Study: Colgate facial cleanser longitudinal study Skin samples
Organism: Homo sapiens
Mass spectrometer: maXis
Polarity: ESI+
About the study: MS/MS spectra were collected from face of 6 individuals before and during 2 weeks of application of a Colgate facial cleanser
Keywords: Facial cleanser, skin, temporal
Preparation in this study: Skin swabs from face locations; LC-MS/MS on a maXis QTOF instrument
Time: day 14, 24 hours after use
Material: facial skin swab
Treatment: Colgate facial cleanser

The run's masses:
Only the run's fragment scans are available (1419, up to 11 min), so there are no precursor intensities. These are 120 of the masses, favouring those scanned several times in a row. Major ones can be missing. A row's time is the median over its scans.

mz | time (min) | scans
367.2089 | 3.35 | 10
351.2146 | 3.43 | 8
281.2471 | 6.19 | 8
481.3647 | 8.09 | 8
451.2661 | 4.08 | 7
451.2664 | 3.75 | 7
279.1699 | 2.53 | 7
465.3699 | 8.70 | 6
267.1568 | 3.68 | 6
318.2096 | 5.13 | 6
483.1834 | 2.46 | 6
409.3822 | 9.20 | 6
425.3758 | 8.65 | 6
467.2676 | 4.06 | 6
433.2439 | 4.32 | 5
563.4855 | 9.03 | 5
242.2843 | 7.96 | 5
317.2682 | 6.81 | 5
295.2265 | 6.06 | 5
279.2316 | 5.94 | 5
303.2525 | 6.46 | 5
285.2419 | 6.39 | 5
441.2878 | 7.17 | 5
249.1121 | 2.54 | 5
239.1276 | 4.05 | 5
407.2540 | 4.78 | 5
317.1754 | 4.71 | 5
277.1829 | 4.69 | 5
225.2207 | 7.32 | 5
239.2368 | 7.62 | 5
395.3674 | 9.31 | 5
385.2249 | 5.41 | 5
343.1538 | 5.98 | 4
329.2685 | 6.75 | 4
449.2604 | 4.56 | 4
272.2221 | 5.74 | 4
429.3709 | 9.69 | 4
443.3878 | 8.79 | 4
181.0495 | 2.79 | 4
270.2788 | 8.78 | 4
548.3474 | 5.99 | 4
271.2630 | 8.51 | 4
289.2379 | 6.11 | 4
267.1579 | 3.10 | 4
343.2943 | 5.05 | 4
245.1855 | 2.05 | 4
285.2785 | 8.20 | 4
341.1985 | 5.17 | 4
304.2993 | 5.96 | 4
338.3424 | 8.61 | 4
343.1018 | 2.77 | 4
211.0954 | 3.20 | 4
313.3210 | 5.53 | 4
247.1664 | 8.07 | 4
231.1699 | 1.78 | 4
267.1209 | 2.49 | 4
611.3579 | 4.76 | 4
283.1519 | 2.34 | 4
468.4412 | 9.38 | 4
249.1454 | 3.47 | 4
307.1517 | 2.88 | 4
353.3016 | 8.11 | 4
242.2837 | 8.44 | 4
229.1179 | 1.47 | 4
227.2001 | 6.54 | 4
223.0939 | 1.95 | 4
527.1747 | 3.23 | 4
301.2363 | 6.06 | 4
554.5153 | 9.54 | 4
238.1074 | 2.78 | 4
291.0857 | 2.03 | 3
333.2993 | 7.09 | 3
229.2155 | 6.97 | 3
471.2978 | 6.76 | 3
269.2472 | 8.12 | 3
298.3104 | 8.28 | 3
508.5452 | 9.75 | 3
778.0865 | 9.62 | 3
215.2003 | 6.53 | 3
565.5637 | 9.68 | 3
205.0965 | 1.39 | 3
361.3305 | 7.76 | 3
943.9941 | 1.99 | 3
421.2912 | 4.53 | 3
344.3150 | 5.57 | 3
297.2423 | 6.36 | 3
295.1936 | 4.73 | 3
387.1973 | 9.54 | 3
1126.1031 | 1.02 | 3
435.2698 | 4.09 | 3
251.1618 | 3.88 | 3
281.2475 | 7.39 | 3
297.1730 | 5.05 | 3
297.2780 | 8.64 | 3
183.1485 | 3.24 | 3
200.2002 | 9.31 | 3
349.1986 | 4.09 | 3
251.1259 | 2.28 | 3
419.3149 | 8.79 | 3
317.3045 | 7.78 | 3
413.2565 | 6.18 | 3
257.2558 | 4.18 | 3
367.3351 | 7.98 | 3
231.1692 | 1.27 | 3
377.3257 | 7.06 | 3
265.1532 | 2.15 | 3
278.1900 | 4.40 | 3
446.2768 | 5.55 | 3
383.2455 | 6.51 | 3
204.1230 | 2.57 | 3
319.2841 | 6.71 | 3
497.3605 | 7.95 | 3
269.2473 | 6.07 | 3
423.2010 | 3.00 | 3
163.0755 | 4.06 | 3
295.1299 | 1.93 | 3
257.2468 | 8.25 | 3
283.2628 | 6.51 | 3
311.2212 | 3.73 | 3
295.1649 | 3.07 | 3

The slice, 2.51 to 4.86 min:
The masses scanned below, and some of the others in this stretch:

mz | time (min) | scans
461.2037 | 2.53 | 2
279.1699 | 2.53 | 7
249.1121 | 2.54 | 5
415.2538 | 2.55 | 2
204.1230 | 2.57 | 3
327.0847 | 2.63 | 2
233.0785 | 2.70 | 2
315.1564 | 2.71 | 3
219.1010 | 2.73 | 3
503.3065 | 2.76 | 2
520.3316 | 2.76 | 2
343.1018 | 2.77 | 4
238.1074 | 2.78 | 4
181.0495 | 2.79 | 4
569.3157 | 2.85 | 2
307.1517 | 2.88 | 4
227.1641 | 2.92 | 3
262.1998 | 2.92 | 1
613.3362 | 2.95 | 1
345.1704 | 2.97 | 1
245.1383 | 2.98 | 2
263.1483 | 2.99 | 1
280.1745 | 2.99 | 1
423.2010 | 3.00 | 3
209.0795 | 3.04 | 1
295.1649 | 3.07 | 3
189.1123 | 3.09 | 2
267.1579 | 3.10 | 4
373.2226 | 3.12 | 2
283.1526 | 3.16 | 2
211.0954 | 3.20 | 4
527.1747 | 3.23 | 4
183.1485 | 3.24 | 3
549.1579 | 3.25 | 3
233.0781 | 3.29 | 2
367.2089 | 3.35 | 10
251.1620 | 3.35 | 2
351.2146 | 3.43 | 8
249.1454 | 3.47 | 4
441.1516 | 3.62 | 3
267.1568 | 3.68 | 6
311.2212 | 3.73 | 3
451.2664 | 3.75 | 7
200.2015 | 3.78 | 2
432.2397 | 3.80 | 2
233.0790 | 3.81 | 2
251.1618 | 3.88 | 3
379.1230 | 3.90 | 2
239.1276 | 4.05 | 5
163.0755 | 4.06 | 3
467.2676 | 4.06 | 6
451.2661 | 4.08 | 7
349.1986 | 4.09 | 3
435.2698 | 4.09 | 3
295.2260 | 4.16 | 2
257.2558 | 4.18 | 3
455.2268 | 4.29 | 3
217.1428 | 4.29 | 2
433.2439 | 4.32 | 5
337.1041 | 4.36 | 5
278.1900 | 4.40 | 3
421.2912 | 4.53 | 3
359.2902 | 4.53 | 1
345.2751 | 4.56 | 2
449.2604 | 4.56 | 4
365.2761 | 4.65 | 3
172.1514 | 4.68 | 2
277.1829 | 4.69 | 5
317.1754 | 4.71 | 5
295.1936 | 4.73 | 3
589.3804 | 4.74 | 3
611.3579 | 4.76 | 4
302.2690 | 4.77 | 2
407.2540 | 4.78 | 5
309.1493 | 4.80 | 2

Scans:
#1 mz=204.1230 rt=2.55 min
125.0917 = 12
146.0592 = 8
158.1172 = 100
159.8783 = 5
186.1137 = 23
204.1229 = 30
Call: Composition C9H18NO4+; not identified further. (p = 0.99).
Peak formulas, by exact mass:
- m/z 204.1229 precursor
- m/z 186.1137 C9H16NO3+
- m/z 158.1172 C8H16NO2+

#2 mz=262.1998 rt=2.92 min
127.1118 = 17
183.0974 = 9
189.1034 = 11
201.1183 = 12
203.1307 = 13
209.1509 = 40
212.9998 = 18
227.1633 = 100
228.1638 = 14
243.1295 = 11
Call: Composition C13H28NO4+; not identified further. A better scan would help confirm this.

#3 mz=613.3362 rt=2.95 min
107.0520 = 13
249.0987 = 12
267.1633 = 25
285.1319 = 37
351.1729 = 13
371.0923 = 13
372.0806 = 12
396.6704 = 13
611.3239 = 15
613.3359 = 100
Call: Tentative composition C26H54NaO14+. Another ion of the same compound would help confirm this.

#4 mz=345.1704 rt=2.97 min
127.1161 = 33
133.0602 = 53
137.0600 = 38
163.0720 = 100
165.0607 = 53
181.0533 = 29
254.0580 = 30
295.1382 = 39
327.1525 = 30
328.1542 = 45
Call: C20H25O5+; most likely C20H24O5 as [M+H]+. No structure assigned. Some main peaks are unassigned, so the spectrum may be mixed.

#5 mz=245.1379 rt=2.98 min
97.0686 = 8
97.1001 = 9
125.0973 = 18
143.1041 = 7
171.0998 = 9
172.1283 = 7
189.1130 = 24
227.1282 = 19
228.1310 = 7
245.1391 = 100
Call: Tentative composition C12H21O5+. A better scan would help confirm this.

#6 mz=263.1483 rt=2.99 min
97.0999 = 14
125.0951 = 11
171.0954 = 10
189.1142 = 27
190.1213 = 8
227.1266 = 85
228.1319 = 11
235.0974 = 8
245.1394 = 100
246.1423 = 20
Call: C12H23O6+; most likely C12H22O6 as [M+H]+. No structure assigned. A better scan would help confirm this. (p = 0.92).
Peak formulas, by exact mass:
- m/z 245.1394 C12H21O5+
- m/z 227.1266 C12H19O4+
- m/z 125.0951 C8H13O+
- m/z 97.0999 C7H13+

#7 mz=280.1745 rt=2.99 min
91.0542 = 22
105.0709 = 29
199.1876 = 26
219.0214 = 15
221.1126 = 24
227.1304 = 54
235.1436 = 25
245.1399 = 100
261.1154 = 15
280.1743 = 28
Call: Appears at about the same time as scan 6, and together they fit one molecule, C12H22O6, as [M+H]+ there and [M+NH4]+ here. The ion is then C12H26NO6+.

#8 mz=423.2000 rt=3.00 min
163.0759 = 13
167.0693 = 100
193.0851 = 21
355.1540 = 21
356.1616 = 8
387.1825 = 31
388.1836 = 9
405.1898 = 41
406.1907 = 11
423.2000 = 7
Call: Tentatively 5,5'-Dimethoxysecoisolariciresinol, COc1cc(CC(CO)C(CO)Cc2cc(OC)c(O)c(OC)c2)cc(OC)c1O (C22H30O8, [M+H]+). (p = 0.56).
Peak formulas, by exact mass:
- m/z 405.1898 C22H29O7+
- m/z 387.1825 C22H27O6+
- m/z 355.1540 C21H23O5+
- m/z 193.0851 C11H13O3+
- m/z 167.0693 C9H11O3+
- m/z 163.0759 C10H11O2+
Possible structures for C22H30O8 [M+H]+ (probability):
- 5,5'-Dimethoxysecoisolariciresinol, COc1cc(CC(CO)C(CO)Cc2cc(OC)c(O)c(OC)c2)cc(OC)c1O: 0.56
- none of these: 0.44

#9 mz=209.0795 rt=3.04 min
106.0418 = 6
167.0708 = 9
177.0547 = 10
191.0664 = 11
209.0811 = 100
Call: C11H13O4+; most likely C11H12O4 as [M+H]+. No structure assigned. (p = 0.78).
Peak formulas, by exact mass:
- m/z 209.0811 precursor
- m/z 177.0547 C10H9O3+
- m/z 167.0708 C9H11O3+
Possible structures for C11H12O4 [M+H]+ (probability):
- Anserinone A, COC1=CC(=O)C(C)=C(CC(C)=O)C1=O: 0.28
- Penisochromane B, COc1c(O)c(O)cc2c1COC(C)=C2: 0.12
- nigerapyrone E, COc1cc(C=CC(C)=O)oc(=O)c1C: 0.08
- none of these: 0.52

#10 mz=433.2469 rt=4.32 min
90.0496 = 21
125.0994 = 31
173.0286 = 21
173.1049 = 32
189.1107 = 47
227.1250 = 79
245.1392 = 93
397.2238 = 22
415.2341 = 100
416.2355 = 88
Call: Neutral losses: H2O to 415.2341, 2 H2O to 397.2238.

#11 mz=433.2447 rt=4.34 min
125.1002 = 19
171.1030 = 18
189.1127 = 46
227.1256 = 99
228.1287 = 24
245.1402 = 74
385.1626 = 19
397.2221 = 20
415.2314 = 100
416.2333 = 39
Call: Tentative composition C21H37O9+.
Peak formulas, by exact mass:
- m/z 415.2314 C21H35O8+
- m/z 397.2221 C21H33O7+
- m/z 227.1256 C12H19O4+
- m/z 189.1127 C9H17O4+

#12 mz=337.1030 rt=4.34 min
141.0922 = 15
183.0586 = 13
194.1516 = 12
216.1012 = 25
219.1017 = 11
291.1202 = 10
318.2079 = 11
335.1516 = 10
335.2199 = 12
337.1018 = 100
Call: Composition C18H18NaO5+; not identified further. Another ion of the same compound would help confirm this.

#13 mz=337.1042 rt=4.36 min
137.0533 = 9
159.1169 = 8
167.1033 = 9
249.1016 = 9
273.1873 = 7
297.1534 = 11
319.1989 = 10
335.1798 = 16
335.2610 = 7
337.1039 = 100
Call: Tentative composition C18H18NaO5+. Another ion of the same compound would help confirm this.

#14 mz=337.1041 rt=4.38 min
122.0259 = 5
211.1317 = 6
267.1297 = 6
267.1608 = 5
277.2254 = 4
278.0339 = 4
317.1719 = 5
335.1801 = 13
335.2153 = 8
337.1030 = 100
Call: Tentative composition C18H18NaO5+. Another ion of the same compound would help confirm this.

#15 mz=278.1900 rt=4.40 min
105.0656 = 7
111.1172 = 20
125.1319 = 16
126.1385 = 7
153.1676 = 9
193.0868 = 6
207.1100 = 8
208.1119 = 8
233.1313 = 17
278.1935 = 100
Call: Neutral losses: C2H7N to 233.1313. Tentative formulas, best first: C20H24N+ 0.84. Top candidate: [M+H]+ of C20H23N. If C20H24N+: assigned product ions: 233.1313 C18H17+, 208.1119 C15H14N+, 125.1319 C9H17+, 111.1172 C8H15+.

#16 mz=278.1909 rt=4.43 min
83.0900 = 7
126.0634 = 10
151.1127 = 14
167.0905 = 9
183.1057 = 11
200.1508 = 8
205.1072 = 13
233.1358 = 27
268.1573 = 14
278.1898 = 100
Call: Composition C20H24N+; not identified further. A better scan would help confirm this.

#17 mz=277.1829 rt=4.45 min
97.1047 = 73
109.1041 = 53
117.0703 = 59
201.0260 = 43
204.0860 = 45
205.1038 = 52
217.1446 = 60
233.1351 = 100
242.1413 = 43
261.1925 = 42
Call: Tentative composition C14H29O3S+. A better scan would help confirm this. Some main peaks are unassigned, so the spectrum may be mixed.

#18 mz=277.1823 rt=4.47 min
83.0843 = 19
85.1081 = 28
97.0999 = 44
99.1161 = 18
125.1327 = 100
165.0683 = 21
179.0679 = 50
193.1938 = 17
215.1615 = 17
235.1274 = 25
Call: Tentative composition C14H29O3S+. A better scan would help confirm this.

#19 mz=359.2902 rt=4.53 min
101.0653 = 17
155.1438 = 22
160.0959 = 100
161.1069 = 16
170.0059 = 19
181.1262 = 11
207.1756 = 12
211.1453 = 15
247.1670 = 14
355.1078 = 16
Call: Low-mass fragments fit 155.1438 C10H19O+. Tentative formulas, best first: C19H39N2O4+ 0.10.

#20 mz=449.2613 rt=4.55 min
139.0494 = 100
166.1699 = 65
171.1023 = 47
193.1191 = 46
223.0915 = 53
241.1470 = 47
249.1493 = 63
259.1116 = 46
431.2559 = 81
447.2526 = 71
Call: Unknown.

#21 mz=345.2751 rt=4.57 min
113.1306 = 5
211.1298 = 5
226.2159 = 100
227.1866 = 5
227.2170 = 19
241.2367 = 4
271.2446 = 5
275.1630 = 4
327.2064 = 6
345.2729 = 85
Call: Tentatively CCCCCCCCCCCC(=O)NCCN(CCO)CC(=O)O or a related isomer (C18H36N2O4, [M+H]+). A better scan would help confirm this. (p = 0.62).
Peak formulas, by exact mass:
- m/z 345.2729 precursor
- m/z 226.2159 C14H28NO+

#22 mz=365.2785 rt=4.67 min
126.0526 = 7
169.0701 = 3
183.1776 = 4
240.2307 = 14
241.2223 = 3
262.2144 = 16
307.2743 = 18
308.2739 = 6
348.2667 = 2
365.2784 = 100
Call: Likely Lauramidopropyl betaine, CCCCCCCCCCCC(=O)NCCC[N+](C)(C)CC(=O)[O-] or a close isomer (C19H38N2O3, [M+Na]+). (p = 0.89). Class: Carboxylic acids and derivatives.
Peak formulas, by exact mass:
- m/z 365.2784 precursor
- m/z 307.2743 C19H35N2O+
- m/z 240.2307 C15H30NO+
- m/z 126.0526 C4H9NNaO2+

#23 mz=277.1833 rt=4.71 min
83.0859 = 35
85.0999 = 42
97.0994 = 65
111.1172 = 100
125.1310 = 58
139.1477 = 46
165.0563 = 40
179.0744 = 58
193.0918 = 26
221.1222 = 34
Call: C14H29O3S+; most likely C14H28O3S as [M+H]+. No structure assigned. A better scan would help confirm this. (p = 0.72).
Peak formulas, by exact mass:
- m/z 179.0744 C7H15O3S+
- m/z 139.1477 C10H19+
- m/z 125.1310 C9H17+
- m/z 111.1172 C8H15+
- m/z 85.0999 C6H13+
- m/z 83.0859 C6H11+
Possible structures (probability):
- sodium-tetradecyl-sulfate, CCCCC(CC)CCC(CC(C)C)OS(=O)(=O)O as [M+H-H2O]+: 0.15
- 4,4-bis(2-methylpropyl)cyclohexane-1-sulfonic acid, CC(C)CC1(CC(C)C)CCC(S(=O)(=O)O)CC1 as [M+H]+: 0.05
- none of these: 0.80

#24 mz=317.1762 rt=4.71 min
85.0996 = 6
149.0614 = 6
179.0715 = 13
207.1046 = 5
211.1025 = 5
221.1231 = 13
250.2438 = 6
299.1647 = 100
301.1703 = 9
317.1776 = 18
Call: C19H25O4+; most likely C19H24O4 as [M+H]+. No structure assigned. A better scan would help confirm this. (p = 0.72).
Peak formulas, by exact mass:
- m/z 317.1776 precursor
- m/z 299.1647 C19H23O3+

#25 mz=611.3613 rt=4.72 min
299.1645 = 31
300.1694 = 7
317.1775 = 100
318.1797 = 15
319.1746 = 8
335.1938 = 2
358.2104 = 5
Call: Tentative composition C28H60NaO8S2+. (p = 0.67)

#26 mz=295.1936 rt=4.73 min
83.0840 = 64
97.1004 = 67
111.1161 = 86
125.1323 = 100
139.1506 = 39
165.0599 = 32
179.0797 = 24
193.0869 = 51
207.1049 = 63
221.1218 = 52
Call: Tentative composition C14H31O4S+. (p = 0.84).
Peak formulas, by exact mass:
- m/z 221.1218 C10H21O3S+
- m/z 207.1049 C9H19O3S+
- m/z 125.1323 C9H17+
- m/z 111.1161 C8H15+
- m/z 97.1004 C7H13+

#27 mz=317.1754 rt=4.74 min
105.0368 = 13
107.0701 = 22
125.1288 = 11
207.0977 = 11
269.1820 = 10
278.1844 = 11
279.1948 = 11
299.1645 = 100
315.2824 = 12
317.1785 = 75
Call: Neutral losses: H2O to 299.1645. Tentative formulas, best first: C19H25O4+ 0.63. Top candidate: [M+H]+ of C19H24O4. If C19H25O4+: assigned ions: 299.1645 C19H23O3+, 107.0701 C4H11O3+.

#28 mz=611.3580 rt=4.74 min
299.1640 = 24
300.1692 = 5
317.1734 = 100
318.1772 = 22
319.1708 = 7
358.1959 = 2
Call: Tentative composition C28H60NaO8S2+.

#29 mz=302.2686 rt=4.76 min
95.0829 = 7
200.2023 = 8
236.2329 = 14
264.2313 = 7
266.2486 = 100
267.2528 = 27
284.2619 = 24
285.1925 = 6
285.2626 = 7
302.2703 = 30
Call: Tentative composition C17H36NO3+. A better scan would help confirm this. (p = 0.79).
Peak formulas, by exact mass:
- m/z 302.2703 precursor
- m/z 266.2486 C17H32NO+
Possible structures for C17H35NO3 [M+H]+ (probability):
- 2-dodecyl-5-(hydroxymethyl)pyrrolidine-3,4-diol, CCCCCCCCCCCCC1NC(CO)C(O)C1O: 0.10
- 2-(hydroxymethyl)-6-undecylpiperidine-3,4-diol, CCCCCCCCCCCC1CC(O)C(O)C(CO)N1: 0.05
- 2-(1-hydroxytridecyl)pyrrolidine-3,4-diol, CCCCCCCCCCCCC(O)C1NCC(O)C1O: 0.03
- none of these: 0.82

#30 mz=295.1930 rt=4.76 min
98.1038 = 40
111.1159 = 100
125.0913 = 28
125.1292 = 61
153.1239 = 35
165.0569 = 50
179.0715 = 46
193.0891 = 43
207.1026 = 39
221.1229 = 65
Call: Tentative composition C14H31O4S+. Some main peaks are unassigned, so the spectrum may be mixed.

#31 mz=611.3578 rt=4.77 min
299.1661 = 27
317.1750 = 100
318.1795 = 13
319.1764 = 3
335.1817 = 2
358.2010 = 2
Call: Tentative composition C28H60NaO8S2+. (p = 0.67)

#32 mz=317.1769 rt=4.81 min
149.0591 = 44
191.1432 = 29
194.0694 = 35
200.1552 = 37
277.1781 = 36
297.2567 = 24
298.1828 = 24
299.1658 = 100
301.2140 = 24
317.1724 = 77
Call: Tentative composition C19H25O4+. A better scan would help confirm this. (p = 0.89).
Peak formulas, by exact mass:
- m/z 317.1724 precursor
- m/z 299.1658 C19H23O3+
- m/z 191.1432 C13H19O+
- m/z 149.0591 C9H9O2+
Possible structures for C19H24O4 [M+H]+ (probability):
- C=C(C)C1CC(C)=CC1c1c(O)cc(CCC)c(C(=O)O)c1O: 0.22
- COC(=O)c1ccc(C2OC(C)(C)C3CC(=O)C(C)C2C3)cc1: 0.03
- none of these: 0.75

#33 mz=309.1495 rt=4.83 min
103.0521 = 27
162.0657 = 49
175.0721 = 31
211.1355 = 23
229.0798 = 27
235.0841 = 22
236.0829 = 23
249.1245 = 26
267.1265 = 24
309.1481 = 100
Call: Tentative composition C20H21O3+. A better scan would help confirm this. Some main peaks are unassigned, so the spectrum may be mixed.

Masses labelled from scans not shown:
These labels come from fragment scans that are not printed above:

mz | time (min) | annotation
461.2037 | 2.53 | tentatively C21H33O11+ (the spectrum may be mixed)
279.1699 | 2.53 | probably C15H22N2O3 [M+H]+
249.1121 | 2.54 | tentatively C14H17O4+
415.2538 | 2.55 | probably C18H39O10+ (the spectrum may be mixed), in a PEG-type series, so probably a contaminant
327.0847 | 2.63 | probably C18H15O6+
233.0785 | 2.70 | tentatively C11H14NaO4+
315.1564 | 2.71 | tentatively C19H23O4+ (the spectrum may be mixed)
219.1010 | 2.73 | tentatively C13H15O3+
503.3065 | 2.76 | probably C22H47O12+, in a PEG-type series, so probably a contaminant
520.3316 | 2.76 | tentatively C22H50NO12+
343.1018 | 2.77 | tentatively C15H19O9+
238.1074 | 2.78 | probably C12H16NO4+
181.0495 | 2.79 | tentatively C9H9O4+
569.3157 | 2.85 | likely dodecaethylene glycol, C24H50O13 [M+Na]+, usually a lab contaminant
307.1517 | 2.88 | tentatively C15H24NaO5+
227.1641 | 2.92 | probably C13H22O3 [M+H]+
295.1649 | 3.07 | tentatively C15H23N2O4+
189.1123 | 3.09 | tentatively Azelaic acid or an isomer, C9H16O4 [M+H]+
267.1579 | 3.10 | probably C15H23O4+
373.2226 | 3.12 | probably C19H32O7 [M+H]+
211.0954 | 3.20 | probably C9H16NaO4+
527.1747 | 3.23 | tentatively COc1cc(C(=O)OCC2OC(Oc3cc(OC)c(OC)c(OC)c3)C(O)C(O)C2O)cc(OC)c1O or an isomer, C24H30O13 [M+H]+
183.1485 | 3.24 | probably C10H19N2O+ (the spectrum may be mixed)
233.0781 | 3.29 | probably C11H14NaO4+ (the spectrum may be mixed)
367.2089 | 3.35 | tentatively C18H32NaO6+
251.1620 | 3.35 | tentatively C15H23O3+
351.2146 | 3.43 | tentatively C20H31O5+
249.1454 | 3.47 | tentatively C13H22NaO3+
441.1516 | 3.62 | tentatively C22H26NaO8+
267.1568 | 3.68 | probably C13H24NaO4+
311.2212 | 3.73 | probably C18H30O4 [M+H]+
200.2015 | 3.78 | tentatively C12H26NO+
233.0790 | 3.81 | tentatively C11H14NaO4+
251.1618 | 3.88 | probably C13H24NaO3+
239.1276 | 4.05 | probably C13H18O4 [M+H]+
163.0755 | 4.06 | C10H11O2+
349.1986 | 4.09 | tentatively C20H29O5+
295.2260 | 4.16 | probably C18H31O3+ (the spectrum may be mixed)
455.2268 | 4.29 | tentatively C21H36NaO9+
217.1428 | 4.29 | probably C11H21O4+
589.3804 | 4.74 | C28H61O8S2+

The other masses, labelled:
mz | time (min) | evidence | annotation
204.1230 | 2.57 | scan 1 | C9H18NO4+
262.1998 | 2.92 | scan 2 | probably C13H28NO4+
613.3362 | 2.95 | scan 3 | tentatively C26H54NaO14+
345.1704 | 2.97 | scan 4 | probably C20H24O5 [M+H]+ (the spectrum may be mixed)
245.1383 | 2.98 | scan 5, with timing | probably [M+H-H2O]+ of the molecule that gives 263.1483 (C12H22O6)
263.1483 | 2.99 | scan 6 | probably C12H22O6 [M+H]+
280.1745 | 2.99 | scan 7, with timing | probably [M+NH4]+ of the molecule that gives 263.1483 (C12H22O6)
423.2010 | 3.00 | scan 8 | tentatively 5,5'-Dimethoxysecoisolariciresinol, C22H30O8 [M+H]+
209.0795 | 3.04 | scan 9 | probably C11H12O4 [M+H]+
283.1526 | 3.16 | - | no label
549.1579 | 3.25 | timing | probably [M+Na]+ of the molecule that gives 527.1747 (C24H30O13)
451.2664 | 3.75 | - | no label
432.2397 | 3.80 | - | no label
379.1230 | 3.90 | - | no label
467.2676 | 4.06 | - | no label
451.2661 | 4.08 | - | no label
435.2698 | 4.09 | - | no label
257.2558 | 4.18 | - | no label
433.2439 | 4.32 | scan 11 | tentatively C21H37O9+
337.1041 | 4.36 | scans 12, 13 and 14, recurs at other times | probably C18H18NaO5+ (perhaps background, or a peak's tail)
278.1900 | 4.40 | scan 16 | probably C20H24N+
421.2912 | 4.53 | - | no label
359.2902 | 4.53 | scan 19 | no label
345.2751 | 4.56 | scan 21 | tentatively CCCCCCCCCCCC(=O)NCCN(CCO)CC(=O)O or an isomer, C18H36N2O4 [M+H]+, usually a lab contaminant
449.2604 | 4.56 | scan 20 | no label
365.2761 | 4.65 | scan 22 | likely Lauramidopropyl betaine or an isomer, C19H38N2O3 [M+Na]+, usually a lab contaminant
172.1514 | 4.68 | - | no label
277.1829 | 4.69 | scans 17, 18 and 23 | probably C14H28O3S [M+H]+
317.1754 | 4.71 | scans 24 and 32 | probably C19H24O4 [M+H]+
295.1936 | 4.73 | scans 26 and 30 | tentatively C14H31O4S+
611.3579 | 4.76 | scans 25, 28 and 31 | tentatively C28H60NaO8S2+
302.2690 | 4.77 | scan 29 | tentatively C17H36NO3+
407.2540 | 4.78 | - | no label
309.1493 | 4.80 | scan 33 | tentatively C20H21O3+ (the spectrum may be mixed)

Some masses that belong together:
- At 2.99 min, 3 masses probably come from one molecule, C12H22O6: 263.1483 [M+H]+, 280.1745 [M+NH4]+ and 245.1383 [M+H-H2O]+.
- At 3.23 min, 2 masses probably come from one molecule, tentatively COc1cc(C(=O)OCC2OC(Oc3cc(OC)c(OC)c(OC)c3)C(O)C(O)C2O)cc(OC)c1O or an isomer (C24H30O13): 527.1747 [M+H]+ and 549.1579 [M+Na]+.